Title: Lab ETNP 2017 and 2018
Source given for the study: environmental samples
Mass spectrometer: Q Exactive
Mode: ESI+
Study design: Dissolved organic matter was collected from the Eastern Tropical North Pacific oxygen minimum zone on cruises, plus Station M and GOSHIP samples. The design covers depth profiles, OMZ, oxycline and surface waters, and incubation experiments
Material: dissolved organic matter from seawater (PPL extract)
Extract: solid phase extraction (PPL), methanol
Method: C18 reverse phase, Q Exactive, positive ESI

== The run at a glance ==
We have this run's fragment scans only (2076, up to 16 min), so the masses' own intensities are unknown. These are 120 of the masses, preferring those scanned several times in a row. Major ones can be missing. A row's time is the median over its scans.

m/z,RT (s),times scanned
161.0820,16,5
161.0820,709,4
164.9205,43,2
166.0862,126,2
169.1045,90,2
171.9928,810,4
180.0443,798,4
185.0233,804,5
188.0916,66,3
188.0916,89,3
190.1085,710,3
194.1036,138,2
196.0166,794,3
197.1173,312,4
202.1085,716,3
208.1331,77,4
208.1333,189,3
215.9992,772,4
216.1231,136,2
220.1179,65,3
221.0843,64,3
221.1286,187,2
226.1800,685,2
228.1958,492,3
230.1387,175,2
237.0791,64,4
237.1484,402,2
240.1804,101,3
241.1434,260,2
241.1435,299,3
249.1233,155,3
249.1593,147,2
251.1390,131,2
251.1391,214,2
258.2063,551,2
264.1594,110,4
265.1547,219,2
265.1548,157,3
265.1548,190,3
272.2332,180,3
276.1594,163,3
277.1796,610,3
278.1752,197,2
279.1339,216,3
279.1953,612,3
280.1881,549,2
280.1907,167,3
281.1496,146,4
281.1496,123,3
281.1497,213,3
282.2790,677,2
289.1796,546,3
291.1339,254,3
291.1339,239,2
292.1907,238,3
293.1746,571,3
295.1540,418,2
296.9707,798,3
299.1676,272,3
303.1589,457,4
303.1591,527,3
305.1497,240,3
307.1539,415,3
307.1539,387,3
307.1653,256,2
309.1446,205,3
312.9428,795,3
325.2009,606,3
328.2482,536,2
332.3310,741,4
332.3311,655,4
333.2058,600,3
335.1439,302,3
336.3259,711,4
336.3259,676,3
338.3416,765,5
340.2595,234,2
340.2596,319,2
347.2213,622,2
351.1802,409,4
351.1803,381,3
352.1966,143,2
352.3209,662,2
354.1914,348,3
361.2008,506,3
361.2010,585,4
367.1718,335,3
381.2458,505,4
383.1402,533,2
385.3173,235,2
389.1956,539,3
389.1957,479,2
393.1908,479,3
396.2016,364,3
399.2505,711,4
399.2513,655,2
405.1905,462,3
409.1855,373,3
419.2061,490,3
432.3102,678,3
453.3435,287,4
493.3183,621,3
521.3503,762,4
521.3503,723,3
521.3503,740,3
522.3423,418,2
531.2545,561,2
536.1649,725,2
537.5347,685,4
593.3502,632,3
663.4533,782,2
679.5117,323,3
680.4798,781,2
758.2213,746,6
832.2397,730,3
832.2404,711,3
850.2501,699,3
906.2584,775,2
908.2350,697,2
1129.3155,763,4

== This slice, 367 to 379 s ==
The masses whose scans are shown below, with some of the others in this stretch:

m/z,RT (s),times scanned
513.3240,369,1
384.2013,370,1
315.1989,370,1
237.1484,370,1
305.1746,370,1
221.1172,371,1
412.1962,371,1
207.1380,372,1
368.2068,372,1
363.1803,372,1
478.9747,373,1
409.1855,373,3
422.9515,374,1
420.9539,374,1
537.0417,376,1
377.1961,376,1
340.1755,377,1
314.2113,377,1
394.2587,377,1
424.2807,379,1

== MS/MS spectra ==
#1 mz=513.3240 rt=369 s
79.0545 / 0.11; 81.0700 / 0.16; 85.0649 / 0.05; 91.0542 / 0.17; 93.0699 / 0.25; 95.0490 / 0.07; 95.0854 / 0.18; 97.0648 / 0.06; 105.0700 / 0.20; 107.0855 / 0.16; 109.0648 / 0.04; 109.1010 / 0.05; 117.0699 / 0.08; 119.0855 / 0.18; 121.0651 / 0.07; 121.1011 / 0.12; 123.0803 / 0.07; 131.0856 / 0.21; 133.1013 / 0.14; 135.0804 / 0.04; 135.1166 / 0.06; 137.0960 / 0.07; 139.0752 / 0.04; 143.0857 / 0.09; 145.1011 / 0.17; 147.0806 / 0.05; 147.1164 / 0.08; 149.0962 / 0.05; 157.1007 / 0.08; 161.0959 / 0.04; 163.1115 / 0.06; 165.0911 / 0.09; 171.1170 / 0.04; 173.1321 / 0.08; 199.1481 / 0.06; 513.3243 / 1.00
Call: Candidate ion formulas, none certain: C28H49O6S+ 0.83. If right, neutral C28H48O6S, [M+H]+. Assuming C28H49O6S+: assigned product ions: 199.1481 C15H19+, 173.1321 C13H17+, 171.1170 C13H15+, 165.0911 C10H13O2+, 163.1115 C11H15O+, 161.0959 C11H13O+, 157.1007 C12H13+, 149.0962 C10H13O+, 147.1164 C11H15+, 147.0806 C10H11O+, 145.1011 C11H13+, 143.0857 C11H11+, 139.0752 C8H11O2+, 137.0960 C9H13O+, 135.1166 C10H15+, 135.0804 C9H11O+, 133.1013 C10H13+, 131.0856 C10H11+, 123.0803 C8H11O+, 121.0651 C8H9O+, 119.0855 C9H11+, 117.0699 C9H9+, 109.1010 C8H13+, 109.0648 C7H9O+, 107.0855 C8H11+, 105.0700 C8H9+, 97.0648 C6H9O+, 95.0854 C7H11+, 95.0490 C6H7O+, 93.0699 C7H9+, 91.0542 C7H7+, 85.0649 C5H9O+, 81.0700 C6H9+, 79.0545 C6H7+. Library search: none.

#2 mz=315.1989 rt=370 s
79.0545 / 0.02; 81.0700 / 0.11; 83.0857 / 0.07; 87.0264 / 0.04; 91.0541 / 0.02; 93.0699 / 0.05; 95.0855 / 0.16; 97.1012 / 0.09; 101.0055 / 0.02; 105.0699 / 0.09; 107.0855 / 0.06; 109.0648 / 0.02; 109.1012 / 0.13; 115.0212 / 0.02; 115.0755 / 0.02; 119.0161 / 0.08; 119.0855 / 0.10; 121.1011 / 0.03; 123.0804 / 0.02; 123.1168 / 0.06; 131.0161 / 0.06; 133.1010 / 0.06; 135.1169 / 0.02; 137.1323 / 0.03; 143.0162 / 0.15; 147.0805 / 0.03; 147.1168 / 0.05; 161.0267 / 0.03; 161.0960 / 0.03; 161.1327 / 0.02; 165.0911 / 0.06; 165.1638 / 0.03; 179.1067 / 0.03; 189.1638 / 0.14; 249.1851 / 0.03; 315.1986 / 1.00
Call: Candidate ion formulas, none certain: C17H31O3S+ 0.58. Assuming C17H31O3S+: assigned product ions: 249.1851 C16H25O2+, 189.1638 C14H21+, 179.1067 C11H15O2+, 165.1638 C12H21+, 165.0911 C10H13O2+, 161.1327 C12H17+, 161.0960 C11H13O+, 161.0267 C6H9O3S+, 147.1168 C11H15+, 147.0805 C10H11O+, 143.0162 C6H7O2S+, 137.1323 C10H17+, 135.1169 C10H15+, 133.1010 C10H13+, 131.0161 C5H7O2S+, 123.1168 C9H15+, 123.0804 C8H11O+, 119.0855 C9H11+, 119.0161 C4H7O2S+, 115.0755 C6H11O2+, 115.0212 C5H7OS+, 109.1012 C8H13+, 109.0648 C7H9O+, 107.0855 C8H11+, 105.0699 C8H9+, 101.0055 C4H5OS+, 97.1012 C7H13+, 95.0855 C7H11+, 93.0699 C7H9+, 91.0541 C7H7+, 87.0264 C4H7S+, 83.0857 C6H11+, 81.0700 C6H9+, 79.0545 C6H7+. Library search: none.

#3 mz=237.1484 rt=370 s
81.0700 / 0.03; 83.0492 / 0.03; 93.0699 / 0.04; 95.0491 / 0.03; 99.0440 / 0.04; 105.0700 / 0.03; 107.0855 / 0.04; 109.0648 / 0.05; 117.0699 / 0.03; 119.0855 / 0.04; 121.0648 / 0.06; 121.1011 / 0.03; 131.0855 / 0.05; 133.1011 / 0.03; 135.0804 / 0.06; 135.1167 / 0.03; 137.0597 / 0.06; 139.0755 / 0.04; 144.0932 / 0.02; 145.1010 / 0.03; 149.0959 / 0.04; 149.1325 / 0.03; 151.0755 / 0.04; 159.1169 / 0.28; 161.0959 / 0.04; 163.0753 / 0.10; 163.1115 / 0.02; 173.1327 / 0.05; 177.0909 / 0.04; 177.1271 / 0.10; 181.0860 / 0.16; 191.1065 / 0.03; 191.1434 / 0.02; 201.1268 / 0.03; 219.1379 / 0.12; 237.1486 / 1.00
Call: Ion C14H21O3+, likely [M+H]+ of C14H20O3; structure open. (p = 0.90).
Peaks: 81.0700: C6H9+ | 83.0492: C5H7O+ | 93.0699: C7H9+ | 95.0491: C6H7O+ | 99.0440: C5H7O2+ | 105.0700: C8H9+ | 107.0855: C8H11+ | 109.0648: C7H9O+ | 117.0699: C9H9+ | 119.0855: C9H11+ | 121.0648: C8H9O+ | 131.0855: C10H11+ | 133.1011: C10H13+ | 135.0804: C9H11O+ | 135.1167: C10H15+ | 137.0597: C8H9O2+ | 139.0755: C8H11O2+ (C6H10O lost) | 145.1010: C11H13+ (C3H8O3 lost) | 149.0959: C10H13O+ (C4H8O2 lost) | 149.1325: C11H17+ (C3H4O3 lost) | 151.0755: C9H11O2+ (C5H10O lost) | 159.1169: C12H15+ (C2H6O3 lost) | 161.0959: C11H13O+ (C3H8O2 lost) | 163.0753: C10H11O2+ (C4H10O lost) | 163.1115: C11H15O+ (C3H6O2 lost) | 173.1327: C13H17+ (CH2O2 + H2O lost) | 177.0909: C11H13O2+ (C3H8O lost) | 177.1271: C12H17O+ (C2H4O2 lost) | 181.0860: C10H13O3+ (C4H8 lost) | 191.1065: C12H15O2+ (C2H6O lost) | 191.1434: C13H19O+ (CH2O2 lost) | 201.1268: C14H17O+ (2 H2O lost) | 219.1379: C14H19O2+ (H2O lost) | 237.1486: C14H21O3+ precursor

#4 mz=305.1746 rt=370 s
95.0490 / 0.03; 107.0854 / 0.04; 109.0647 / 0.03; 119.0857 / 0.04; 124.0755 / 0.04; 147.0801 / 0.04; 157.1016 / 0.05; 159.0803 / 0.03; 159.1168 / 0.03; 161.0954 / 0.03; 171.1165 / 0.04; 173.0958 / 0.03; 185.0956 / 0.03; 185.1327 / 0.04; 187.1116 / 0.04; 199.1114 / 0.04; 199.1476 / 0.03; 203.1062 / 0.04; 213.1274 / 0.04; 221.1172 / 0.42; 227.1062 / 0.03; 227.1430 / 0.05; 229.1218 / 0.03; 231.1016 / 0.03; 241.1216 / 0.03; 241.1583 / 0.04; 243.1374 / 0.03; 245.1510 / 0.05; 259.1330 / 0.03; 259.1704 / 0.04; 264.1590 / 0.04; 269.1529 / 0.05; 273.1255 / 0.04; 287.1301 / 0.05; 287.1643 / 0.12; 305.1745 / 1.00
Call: Ion formula C18H25O4+; adduct and structure open. (p = 1.00).
Peaks: 95.0490: C6H7O+ | 107.0854: C8H11+ | 109.0647: C7H9O+ | 119.0857: C9H11+ | 147.0801: C10H11O+ | 157.1016: C12H13+ | 159.0803: C11H11O+ | 159.1168: C12H15+ | 161.0954: C11H13O+ | 171.1165: C13H15+ | 173.0958: C12H13O+ | 185.0956: C13H13O+ | 185.1327: C14H17+ | 187.1116: C13H15O+ | 199.1114: C14H15O+ | 199.1476: C15H19+ | 203.1062: C13H15O2+ | 213.1274: C15H17O+ (C3H8O3 lost) | 221.1172: C13H17O3+ (C5H8O lost) | 227.1062: C15H15O2+ | 227.1430: C16H19O+ (C2H6O3 lost) | 229.1218: C15H17O2+ (C3H8O2 lost) | 231.1016: C14H15O3+ (C4H10O lost) | 241.1216: C16H17O2+ | 241.1583: C17H21O+ (CH2O2 + H2O lost) | 243.1374: C16H19O2+ (C2H6O2 lost) | 259.1330: C16H19O3+ (C2H6O lost) | 269.1529: C18H21O2+ (2 H2O lost) | 287.1643: C18H23O3+ (H2O lost) | 305.1745: C18H25O4+ precursor

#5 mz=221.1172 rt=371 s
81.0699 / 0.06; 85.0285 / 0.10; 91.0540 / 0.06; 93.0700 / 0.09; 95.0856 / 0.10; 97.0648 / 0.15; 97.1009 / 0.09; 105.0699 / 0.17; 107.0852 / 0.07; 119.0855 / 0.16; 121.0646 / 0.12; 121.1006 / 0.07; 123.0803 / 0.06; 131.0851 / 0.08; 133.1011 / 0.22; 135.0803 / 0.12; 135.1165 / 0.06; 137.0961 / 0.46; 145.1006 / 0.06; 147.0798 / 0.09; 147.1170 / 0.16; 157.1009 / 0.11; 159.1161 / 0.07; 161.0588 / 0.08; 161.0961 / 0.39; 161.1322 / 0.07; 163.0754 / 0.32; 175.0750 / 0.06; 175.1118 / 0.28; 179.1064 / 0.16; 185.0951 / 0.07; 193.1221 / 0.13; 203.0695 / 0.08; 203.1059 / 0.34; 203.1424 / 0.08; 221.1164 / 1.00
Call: Ion formula C13H17O3+; adduct and structure open. (p = 1.00).
Peaks: 81.0699: C6H9+ | 85.0285: C4H5O2+ | 91.0540: C7H7+ | 93.0700: C7H9+ | 95.0856: C7H11+ | 97.0648: C6H9O+ | 97.1009: C7H13+ | 105.0699: C8H9+ | 107.0852: C8H11+ | 119.0855: C9H11+ | 121.0646: C8H9O+ | 123.0803: C8H11O+ (C5H6O2 lost) | 131.0851: C10H11+ (C3H6O3 lost) | 133.1011: C10H13+ (C3H4O3 lost) | 135.0803: C9H11O+ (C4H6O2 lost) | 135.1165: C10H15+ (C3H2O3 lost) | 137.0961: C9H13O+ (C4H4O2 lost) | 145.1006: C11H13+ (C2H4O3 lost) | 147.0798: C10H11O+ (C3H6O2 lost) | 147.1170: C11H15+ (C2H2O3 lost) | 157.1009: C12H13+ (CH2O2 + H2O lost) | 159.1161: C12H15+ (CH2O3 lost) | 161.0588: C10H9O2+ (C3H8O lost) | 161.0961: C11H13O+ (C2H4O2 lost) | 163.0754: C10H11O2+ (C3H6O lost) | 175.0750: C11H11O2+ (C2H6O lost) | 175.1118: C12H15O+ (CH2O2 lost) | 179.1064: C11H15O2+ (C2H2O lost) | 193.1221: C12H17O2+ (CO lost) | 203.1059: C13H15O2+ (H2O lost) | 221.1164: C13H17O3+ precursor

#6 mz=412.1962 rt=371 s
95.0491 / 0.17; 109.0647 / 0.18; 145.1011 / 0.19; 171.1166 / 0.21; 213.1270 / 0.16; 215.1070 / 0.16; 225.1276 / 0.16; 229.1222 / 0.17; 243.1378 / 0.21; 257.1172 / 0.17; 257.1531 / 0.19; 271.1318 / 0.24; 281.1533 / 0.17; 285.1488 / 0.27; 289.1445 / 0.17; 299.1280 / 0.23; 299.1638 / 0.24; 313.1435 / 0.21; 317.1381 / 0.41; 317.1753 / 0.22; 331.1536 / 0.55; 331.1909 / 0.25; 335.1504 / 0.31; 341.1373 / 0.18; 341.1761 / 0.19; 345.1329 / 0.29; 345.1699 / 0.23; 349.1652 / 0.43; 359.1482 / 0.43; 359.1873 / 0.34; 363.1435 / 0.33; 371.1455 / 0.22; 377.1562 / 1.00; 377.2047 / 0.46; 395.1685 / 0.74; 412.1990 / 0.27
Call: Ion C20H30NO8+, likely [M+NH4]+ of C20H26O8; structure open. (p = 0.95).
Peaks: 95.0491: C6H7O+ | 109.0647: C7H9O+ | 145.1011: C11H13+ | 171.1166: C13H15+ | 213.1270: C15H17O+ | 215.1070: C14H15O2+ | 225.1276: C16H17O+ | 229.1222: C15H17O2+ | 243.1378: C16H19O2+ | 257.1531: C17H21O2+ | 281.1533: C19H21O2+ | 285.1488: C18H21O3+ | 299.1280: C18H19O4+ | 299.1638: C19H23O3+ | 313.1435: C19H21O4+ | 317.1381: C18H21O5+ | 317.1753: C19H25O4+ (CH5NO4 lost) | 331.1536: C19H23O5+ | 345.1329: C19H21O6+ | 349.1652: C19H25O6+ (CH5NO2 lost) | 359.1482: C20H23O6+ (2 H2O + NH3 lost) | 363.1435: C19H23O7+ | 412.1990: C20H30NO8+ precursor

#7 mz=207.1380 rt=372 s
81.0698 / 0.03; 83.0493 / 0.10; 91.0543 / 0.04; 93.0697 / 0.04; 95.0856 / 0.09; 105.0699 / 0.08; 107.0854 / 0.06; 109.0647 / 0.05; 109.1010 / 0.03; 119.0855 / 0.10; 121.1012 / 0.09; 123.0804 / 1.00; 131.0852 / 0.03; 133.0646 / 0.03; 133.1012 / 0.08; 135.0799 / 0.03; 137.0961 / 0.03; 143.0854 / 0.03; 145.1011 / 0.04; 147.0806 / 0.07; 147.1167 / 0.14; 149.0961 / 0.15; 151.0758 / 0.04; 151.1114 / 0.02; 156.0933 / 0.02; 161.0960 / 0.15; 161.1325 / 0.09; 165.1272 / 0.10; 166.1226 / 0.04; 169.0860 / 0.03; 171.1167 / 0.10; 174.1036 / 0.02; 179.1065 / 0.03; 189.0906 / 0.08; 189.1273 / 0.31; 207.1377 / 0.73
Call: Ion formula C13H19O2+; adduct and structure open. (p = 1.00).
Structure candidates for C13H18O2 [M+H]+, most likely first: 4-Oxo-b-ionone, CC(=O)C=CC1=C(C)C(=O)CCC1(C)C (0.08) | 3,5,5-trimethyl-4-[(E)-3-oxobut-1-enyl]cyclohex-2-en-1-one, CC(=O)C=CC1C(C)=CC(=O)CC1(C)C (0.05) | CC1=CCC2(O1)C(C)=CC(=O)CC2(C)C (0.05) | something else (0.82)
Peaks: 83.0493: C5H7O+ | 95.0856: C7H11+ | 105.0699: C8H9+ | 107.0854: C8H11+ | 109.0647: C7H9O+ (C6H10O lost) | 119.0855: C9H11+ (C4H8O2 lost) | 123.0804: C8H11O+ (C5H8O lost) | 133.1012: C10H13+ (C3H6O2 lost) | 147.0806: C10H11O+ (C3H8O lost) | 147.1167: C11H15+ (C2H4O2 lost) | 149.0961: C10H13O+ (C3H6O lost) | 151.0758: C9H11O2+ (C4H8 lost) | 161.0960: C11H13O+ (C2H6O lost) | 161.1325: C12H17+ (CH2O2 lost) | 165.1272: C11H17O+ (C2H2O lost) | 171.1167: C13H15+ (2 H2O lost) | 189.1273: C13H17O+ (H2O lost) | 207.1377: C13H19O2+ precursor

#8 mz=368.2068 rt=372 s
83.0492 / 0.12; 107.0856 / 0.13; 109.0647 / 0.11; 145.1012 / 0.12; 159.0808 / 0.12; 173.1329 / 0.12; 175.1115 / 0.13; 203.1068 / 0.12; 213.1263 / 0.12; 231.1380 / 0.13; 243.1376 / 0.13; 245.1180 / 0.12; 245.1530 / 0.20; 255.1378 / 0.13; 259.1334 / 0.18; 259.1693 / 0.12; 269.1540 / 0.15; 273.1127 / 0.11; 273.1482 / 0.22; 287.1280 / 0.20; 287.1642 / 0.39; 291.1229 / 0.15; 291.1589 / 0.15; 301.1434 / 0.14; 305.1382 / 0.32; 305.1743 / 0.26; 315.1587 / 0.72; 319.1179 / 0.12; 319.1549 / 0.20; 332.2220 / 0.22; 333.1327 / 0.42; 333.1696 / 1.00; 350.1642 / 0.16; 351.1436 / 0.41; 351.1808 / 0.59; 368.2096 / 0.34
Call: Ion C19H30NO6+, likely [M+NH4]+ of C19H26O6; structure open. (p = 0.96).
Peaks: 83.0492: C5H7O+ | 107.0856: C8H11+ | 109.0647: C7H9O+ | 145.1012: C11H13+ | 159.0808: C11H11O+ | 173.1329: C13H17+ | 175.1115: C12H15O+ | 203.1068: C13H15O2+ | 231.1380: C15H19O2+ | 243.1376: C16H19O2+ | 245.1530: C16H21O2+ | 255.1378: C17H19O2+ | 259.1334: C16H19O3+ | 259.1693: C17H23O2+ | 269.1540: C18H21O2+ | 273.1127: C16H17O4+ | 273.1482: C17H21O3+ | 287.1280: C17H19O4+ | 287.1642: C18H23O3+ | 291.1229: C16H19O5+ | 291.1589: C17H23O4+ (C2H7NO2 lost) | 301.1434: C18H21O4+ | 305.1382: C17H21O5+ | 305.1743: C18H25O4+ (CH5NO2 lost) | 315.1587: C19H23O4+ (2 H2O + NH3 lost) | 319.1549: C18H23O5+ | 333.1696: C19H25O5+ (H2O + NH3 lost) | 351.1808: C19H27O6+ (NH3 lost) | 368.2096: C19H30NO6+ precursor

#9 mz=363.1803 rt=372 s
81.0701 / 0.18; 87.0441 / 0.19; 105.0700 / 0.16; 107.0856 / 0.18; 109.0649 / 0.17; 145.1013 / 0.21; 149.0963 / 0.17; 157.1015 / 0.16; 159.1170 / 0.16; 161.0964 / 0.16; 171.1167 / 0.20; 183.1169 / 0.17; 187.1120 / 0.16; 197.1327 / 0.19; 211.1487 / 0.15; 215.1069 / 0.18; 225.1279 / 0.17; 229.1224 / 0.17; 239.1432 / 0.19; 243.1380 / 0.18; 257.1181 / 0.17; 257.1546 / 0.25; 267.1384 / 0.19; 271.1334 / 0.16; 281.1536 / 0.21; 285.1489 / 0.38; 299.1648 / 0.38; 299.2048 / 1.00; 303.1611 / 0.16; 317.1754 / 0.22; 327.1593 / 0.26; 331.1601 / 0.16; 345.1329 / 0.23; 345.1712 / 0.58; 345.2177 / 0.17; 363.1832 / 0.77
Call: Ion C20H27O6+, likely [M+H]+ of C20H26O6; structure open. (p = 0.85).
Peaks: 81.0701: C6H9+ | 87.0441: C4H7O2+ | 105.0700: C8H9+ | 107.0856: C8H11+ | 109.0649: C7H9O+ | 145.1013: C11H13+ | 149.0963: C10H13O+ | 157.1015: C12H13+ | 159.1170: C12H15+ | 161.0964: C11H13O+ | 171.1167: C13H15+ | 183.1169: C14H15+ | 187.1120: C13H15O+ | 197.1327: C15H17+ | 211.1487: C16H19+ | 215.1069: C14H15O2+ | 225.1279: C16H17O+ | 229.1224: C15H17O2+ | 239.1432: C17H19O+ | 243.1380: C16H19O2+ | 257.1181: C16H17O3+ | 257.1546: C17H21O2+ | 267.1384: C18H19O2+ | 271.1334: C17H19O3+ (C3H8O3 lost) | 281.1536: C19H21O2+ | 285.1489: C18H21O3+ (C2H6O3 lost) | 299.1648: C19H23O3+ (CH2O2 + H2O lost) | 317.1754: C19H25O4+ (CH2O2 lost) | 327.1593: C20H23O4+ (2 H2O lost) | 363.1832: C20H27O6+ precursor

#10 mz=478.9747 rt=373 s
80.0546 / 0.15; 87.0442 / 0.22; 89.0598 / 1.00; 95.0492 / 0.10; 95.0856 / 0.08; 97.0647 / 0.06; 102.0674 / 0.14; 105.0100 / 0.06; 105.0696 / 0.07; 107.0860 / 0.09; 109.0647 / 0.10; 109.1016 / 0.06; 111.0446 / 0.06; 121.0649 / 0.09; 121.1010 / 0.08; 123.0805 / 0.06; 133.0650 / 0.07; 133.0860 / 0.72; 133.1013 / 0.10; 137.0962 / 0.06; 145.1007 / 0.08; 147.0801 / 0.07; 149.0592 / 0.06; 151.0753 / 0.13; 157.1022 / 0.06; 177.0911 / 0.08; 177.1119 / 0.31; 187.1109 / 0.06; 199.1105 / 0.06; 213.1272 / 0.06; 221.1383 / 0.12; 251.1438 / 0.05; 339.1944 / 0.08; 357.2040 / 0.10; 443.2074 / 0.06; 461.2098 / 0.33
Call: By mass alone: 151.0753 C9H11O2+, 147.0801 C10H11O+, 137.0962 C9H13O+, 133.1013 C10H13+, 133.0860 C6H13O3+, 123.0805 C8H11O+, 121.0649 C8H9O+, 109.1016 C8H13+, 109.0647 C7H9O+, 107.0860 C8H11+, 105.0696 C8H9+, 97.0647 C6H9O+, 95.0856 C7H11+, 95.0492 C6H7O+, 89.0598 C4H9O2+, 87.0442 C4H7O2+. Formula: undetermined. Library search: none.

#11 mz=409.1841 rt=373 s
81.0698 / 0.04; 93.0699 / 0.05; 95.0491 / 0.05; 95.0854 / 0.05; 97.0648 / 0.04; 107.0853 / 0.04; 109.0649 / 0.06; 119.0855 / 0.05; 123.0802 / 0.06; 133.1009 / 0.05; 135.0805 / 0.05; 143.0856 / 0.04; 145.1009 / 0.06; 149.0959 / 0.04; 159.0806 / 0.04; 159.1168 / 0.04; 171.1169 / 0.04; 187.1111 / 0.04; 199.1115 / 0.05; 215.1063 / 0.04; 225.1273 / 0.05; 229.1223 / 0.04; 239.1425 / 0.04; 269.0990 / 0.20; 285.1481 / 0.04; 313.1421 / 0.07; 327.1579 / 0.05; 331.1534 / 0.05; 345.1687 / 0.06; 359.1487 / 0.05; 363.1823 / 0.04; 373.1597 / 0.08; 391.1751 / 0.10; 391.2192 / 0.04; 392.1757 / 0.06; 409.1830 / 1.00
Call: Mass differences fit CH2O2 + H2O to 345.1687. By mass alone: 171.1169 C13H15+, 159.1168 C12H15+, 149.0959 C10H13O+, 145.1009 C11H13+, 143.0856 C11H11+, 135.0805 C9H11O+, 133.1009 C10H13+, 123.0802 C8H11O+, 119.0855 C9H11+, 109.0649 C7H9O+, 107.0853 C8H11+, 97.0648 C6H9O+, 95.0854 C7H11+, 95.0491 C6H7O+, 93.0699 C7H9+, 81.0698 C6H9+. Formula: undetermined. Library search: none.

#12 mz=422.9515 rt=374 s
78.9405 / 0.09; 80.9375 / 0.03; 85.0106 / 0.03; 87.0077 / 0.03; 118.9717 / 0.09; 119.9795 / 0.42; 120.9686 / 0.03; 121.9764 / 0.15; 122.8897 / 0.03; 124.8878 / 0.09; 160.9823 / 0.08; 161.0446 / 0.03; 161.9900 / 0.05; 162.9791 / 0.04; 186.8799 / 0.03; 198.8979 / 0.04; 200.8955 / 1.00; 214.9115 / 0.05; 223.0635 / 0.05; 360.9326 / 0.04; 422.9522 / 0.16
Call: Likely inorganic or metal-containing ion. (p = 0.80)

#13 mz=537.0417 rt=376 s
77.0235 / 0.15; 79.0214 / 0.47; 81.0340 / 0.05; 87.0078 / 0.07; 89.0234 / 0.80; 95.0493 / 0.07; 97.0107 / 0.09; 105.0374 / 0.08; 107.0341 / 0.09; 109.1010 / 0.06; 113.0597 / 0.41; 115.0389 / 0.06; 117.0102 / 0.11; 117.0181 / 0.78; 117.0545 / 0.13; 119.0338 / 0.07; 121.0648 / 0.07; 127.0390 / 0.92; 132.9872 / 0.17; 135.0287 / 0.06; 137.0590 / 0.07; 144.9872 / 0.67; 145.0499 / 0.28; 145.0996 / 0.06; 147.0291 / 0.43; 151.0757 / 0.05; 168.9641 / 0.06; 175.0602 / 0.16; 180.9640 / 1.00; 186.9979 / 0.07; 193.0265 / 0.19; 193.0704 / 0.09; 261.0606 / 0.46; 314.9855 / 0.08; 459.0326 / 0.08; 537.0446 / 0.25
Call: By mass alone: 151.0757 C9H11O2+, 147.0291 C5H7O5+, 145.0499 C6H9O4+, 127.0390 C6H7O3+, 121.0648 C8H9O+, 119.0338 C4H7O4+, 117.0545 C5H9O3+, 117.0181 C4H5O4+, 115.0389 C5H7O3+, 113.0597 C6H9O2+, 109.1010 C8H13+, 107.0341 C3H7O4+, 95.0493 C6H7O+, 89.0234 C3H5O3+, 87.0078 C3H3O3+, 81.0340 C5H5O+, 77.0235 C2H5O3+. Formula: undetermined. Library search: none.

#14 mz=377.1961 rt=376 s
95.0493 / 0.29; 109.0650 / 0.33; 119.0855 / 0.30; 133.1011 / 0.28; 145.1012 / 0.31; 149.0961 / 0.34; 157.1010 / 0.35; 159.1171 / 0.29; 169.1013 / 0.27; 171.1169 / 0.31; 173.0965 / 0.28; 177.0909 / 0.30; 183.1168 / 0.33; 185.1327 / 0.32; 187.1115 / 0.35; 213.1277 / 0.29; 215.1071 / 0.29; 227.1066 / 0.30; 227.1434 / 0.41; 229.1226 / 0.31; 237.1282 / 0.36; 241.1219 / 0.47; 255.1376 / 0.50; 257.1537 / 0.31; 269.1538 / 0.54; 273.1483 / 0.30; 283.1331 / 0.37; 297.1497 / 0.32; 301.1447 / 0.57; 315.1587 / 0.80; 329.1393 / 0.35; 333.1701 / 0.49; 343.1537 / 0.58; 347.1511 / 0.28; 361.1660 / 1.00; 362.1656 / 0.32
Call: Ion C21H29O6+, likely [M+H]+ of C21H28O6; structure open. (p = 0.83).
Peaks: 95.0493: C6H7O+ | 109.0650: C7H9O+ | 119.0855: C9H11+ | 133.1011: C10H13+ | 145.1012: C11H13+ | 149.0961: C10H13O+ | 157.1010: C12H13+ | 159.1171: C12H15+ | 169.1013: C13H13+ | 171.1169: C13H15+ | 173.0965: C12H13O+ | 177.0909: C11H13O2+ | 183.1168: C14H15+ | 185.1327: C14H17+ | 187.1115: C13H15O+ | 213.1277: C15H17O+ | 215.1071: C14H15O2+ | 227.1066: C15H15O2+ | 227.1434: C16H19O+ | 229.1226: C15H17O2+ | 241.1219: C16H17O2+ | 255.1376: C17H19O2+ | 257.1537: C17H21O2+ | 269.1538: C18H21O2+ | 273.1483: C17H21O3+ | 283.1331: C18H19O3+ | 315.1587: C19H23O4+ (C2H6O2 lost) | 329.1393: C19H21O5+ | 333.1701: C19H25O5+ (C2H4O lost) | 343.1537: C20H23O5+

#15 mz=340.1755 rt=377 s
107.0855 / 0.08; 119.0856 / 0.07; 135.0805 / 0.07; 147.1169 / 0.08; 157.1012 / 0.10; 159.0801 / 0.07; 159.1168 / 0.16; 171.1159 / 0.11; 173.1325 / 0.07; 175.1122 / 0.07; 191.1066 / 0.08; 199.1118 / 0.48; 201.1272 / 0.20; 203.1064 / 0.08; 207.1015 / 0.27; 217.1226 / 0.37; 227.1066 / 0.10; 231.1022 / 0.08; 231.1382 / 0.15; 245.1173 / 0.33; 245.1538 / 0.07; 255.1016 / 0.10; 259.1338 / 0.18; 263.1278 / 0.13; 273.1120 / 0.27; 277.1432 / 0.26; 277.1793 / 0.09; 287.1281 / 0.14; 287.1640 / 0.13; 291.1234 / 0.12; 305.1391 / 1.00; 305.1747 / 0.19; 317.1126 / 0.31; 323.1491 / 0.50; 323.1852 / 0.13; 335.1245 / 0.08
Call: Ion C17H26NO6+, likely [M+NH4]+ of C17H22O6; structure open. (p = 0.96).
Peaks: 107.0855: C8H11+ | 119.0856: C9H11+ | 135.0805: C9H11O+ | 147.1169: C11H15+ | 157.1012: C12H13+ | 159.0801: C11H11O+ | 159.1168: C12H15+ | 171.1159: C13H15+ | 173.1325: C13H17+ | 175.1122: C12H15O+ | 191.1066: C12H15O2+ | 199.1118: C14H15O+ | 201.1272: C14H17O+ | 203.1064: C13H15O2+ | 207.1015: C12H15O3+ | 217.1226: C14H17O2+ | 227.1066: C15H15O2+ | 231.1022: C14H15O3+ | 231.1382: C15H19O2+ | 245.1173: C15H17O3+ | 245.1538: C16H21O2+ (CH5NO4 lost) | 255.1016: C16H15O3+ | 259.1338: C16H19O3+ | 263.1278: C15H19O4+ (C2H7NO2 lost) | 273.1120: C16H17O4+ | 277.1432: C16H21O4+ (CH5NO2 lost) | 287.1281: C17H19O4+ (2 H2O + NH3 lost) | 291.1234: C16H19O5+ | 305.1391: C17H21O5+ (H2O + NH3 lost) | 323.1491: C17H23O6+ (NH3 lost)

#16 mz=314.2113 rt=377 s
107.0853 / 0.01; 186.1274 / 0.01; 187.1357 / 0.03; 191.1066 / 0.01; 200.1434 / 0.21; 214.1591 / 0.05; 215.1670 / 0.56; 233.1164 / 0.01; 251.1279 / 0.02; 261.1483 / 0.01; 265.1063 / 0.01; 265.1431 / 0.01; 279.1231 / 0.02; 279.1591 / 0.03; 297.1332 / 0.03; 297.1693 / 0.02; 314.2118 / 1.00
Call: Ion C20H28NO2+, likely [M+H]+ of C20H27NO2; structure open. (p = 0.72).
Peaks: 200.1434: C14H18N+ | 214.1591: C15H20N+ | 215.1670: C15H21N+• | 314.2118: C20H28NO2+ precursor

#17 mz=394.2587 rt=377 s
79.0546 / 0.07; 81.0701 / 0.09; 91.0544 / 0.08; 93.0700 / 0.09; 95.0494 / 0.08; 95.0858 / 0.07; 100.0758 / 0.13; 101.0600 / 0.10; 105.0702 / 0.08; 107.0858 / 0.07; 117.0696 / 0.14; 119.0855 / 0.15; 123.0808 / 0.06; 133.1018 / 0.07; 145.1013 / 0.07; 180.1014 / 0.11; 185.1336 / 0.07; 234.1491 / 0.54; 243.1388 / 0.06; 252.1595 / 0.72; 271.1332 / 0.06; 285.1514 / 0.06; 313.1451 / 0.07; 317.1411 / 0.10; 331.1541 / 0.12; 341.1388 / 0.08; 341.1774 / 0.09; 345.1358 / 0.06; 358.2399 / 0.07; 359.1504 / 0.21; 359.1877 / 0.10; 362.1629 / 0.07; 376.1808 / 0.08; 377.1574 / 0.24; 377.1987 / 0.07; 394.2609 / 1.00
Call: Tentative composition C22H36NO5+. (p = 0.84).
Peaks: 79.0546: C6H7+ | 81.0701: C6H9+ | 91.0544: C7H7+ | 93.0700: C7H9+ | 95.0494: C6H7O+ | 95.0858: C7H11+ | 100.0758: C5H10NO+ | 101.0600: C5H9O2+ | 105.0702: C8H9+ | 107.0858: C8H11+ | 117.0696: C9H9+ | 119.0855: C9H11+ | 123.0808: C8H11O+ | 133.1018: C10H13+ | 145.1013: C11H13+ | 180.1014: C10H14NO2+ | 234.1491: C14H20NO2+ | 252.1595: C14H22NO3+ | 394.2609: C22H36NO5+ precursor

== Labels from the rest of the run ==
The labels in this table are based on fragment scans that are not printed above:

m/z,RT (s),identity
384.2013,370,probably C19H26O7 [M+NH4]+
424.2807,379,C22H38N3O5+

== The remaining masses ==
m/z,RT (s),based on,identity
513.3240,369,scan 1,not assigned
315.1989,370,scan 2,not assigned
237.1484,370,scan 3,probably C14H20O3 [M+H]+
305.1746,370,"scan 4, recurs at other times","C18H25O4+ (perhaps background, or a peak's tail)"
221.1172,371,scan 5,C13H17O3+
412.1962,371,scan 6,probably C20H26O8 [M+NH4]+
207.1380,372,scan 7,C13H19O2+
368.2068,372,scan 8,probably C19H26O6 [M+NH4]+
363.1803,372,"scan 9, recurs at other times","probably C20H26O6 [M+H]+ (perhaps background, or a peak's tail)"
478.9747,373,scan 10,not assigned
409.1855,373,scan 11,not assigned
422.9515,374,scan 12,probably an inorganic or metal-containing ion
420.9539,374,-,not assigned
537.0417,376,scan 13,not assigned
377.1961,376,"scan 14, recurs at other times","probably C21H28O6 [M+H]+ (perhaps background, or a peak's tail)"
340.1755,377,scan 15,probably C17H22O6 [M+NH4]+
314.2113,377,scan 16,probably C20H27NO2 [M+H]+
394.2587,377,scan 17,tentatively C22H36NO5+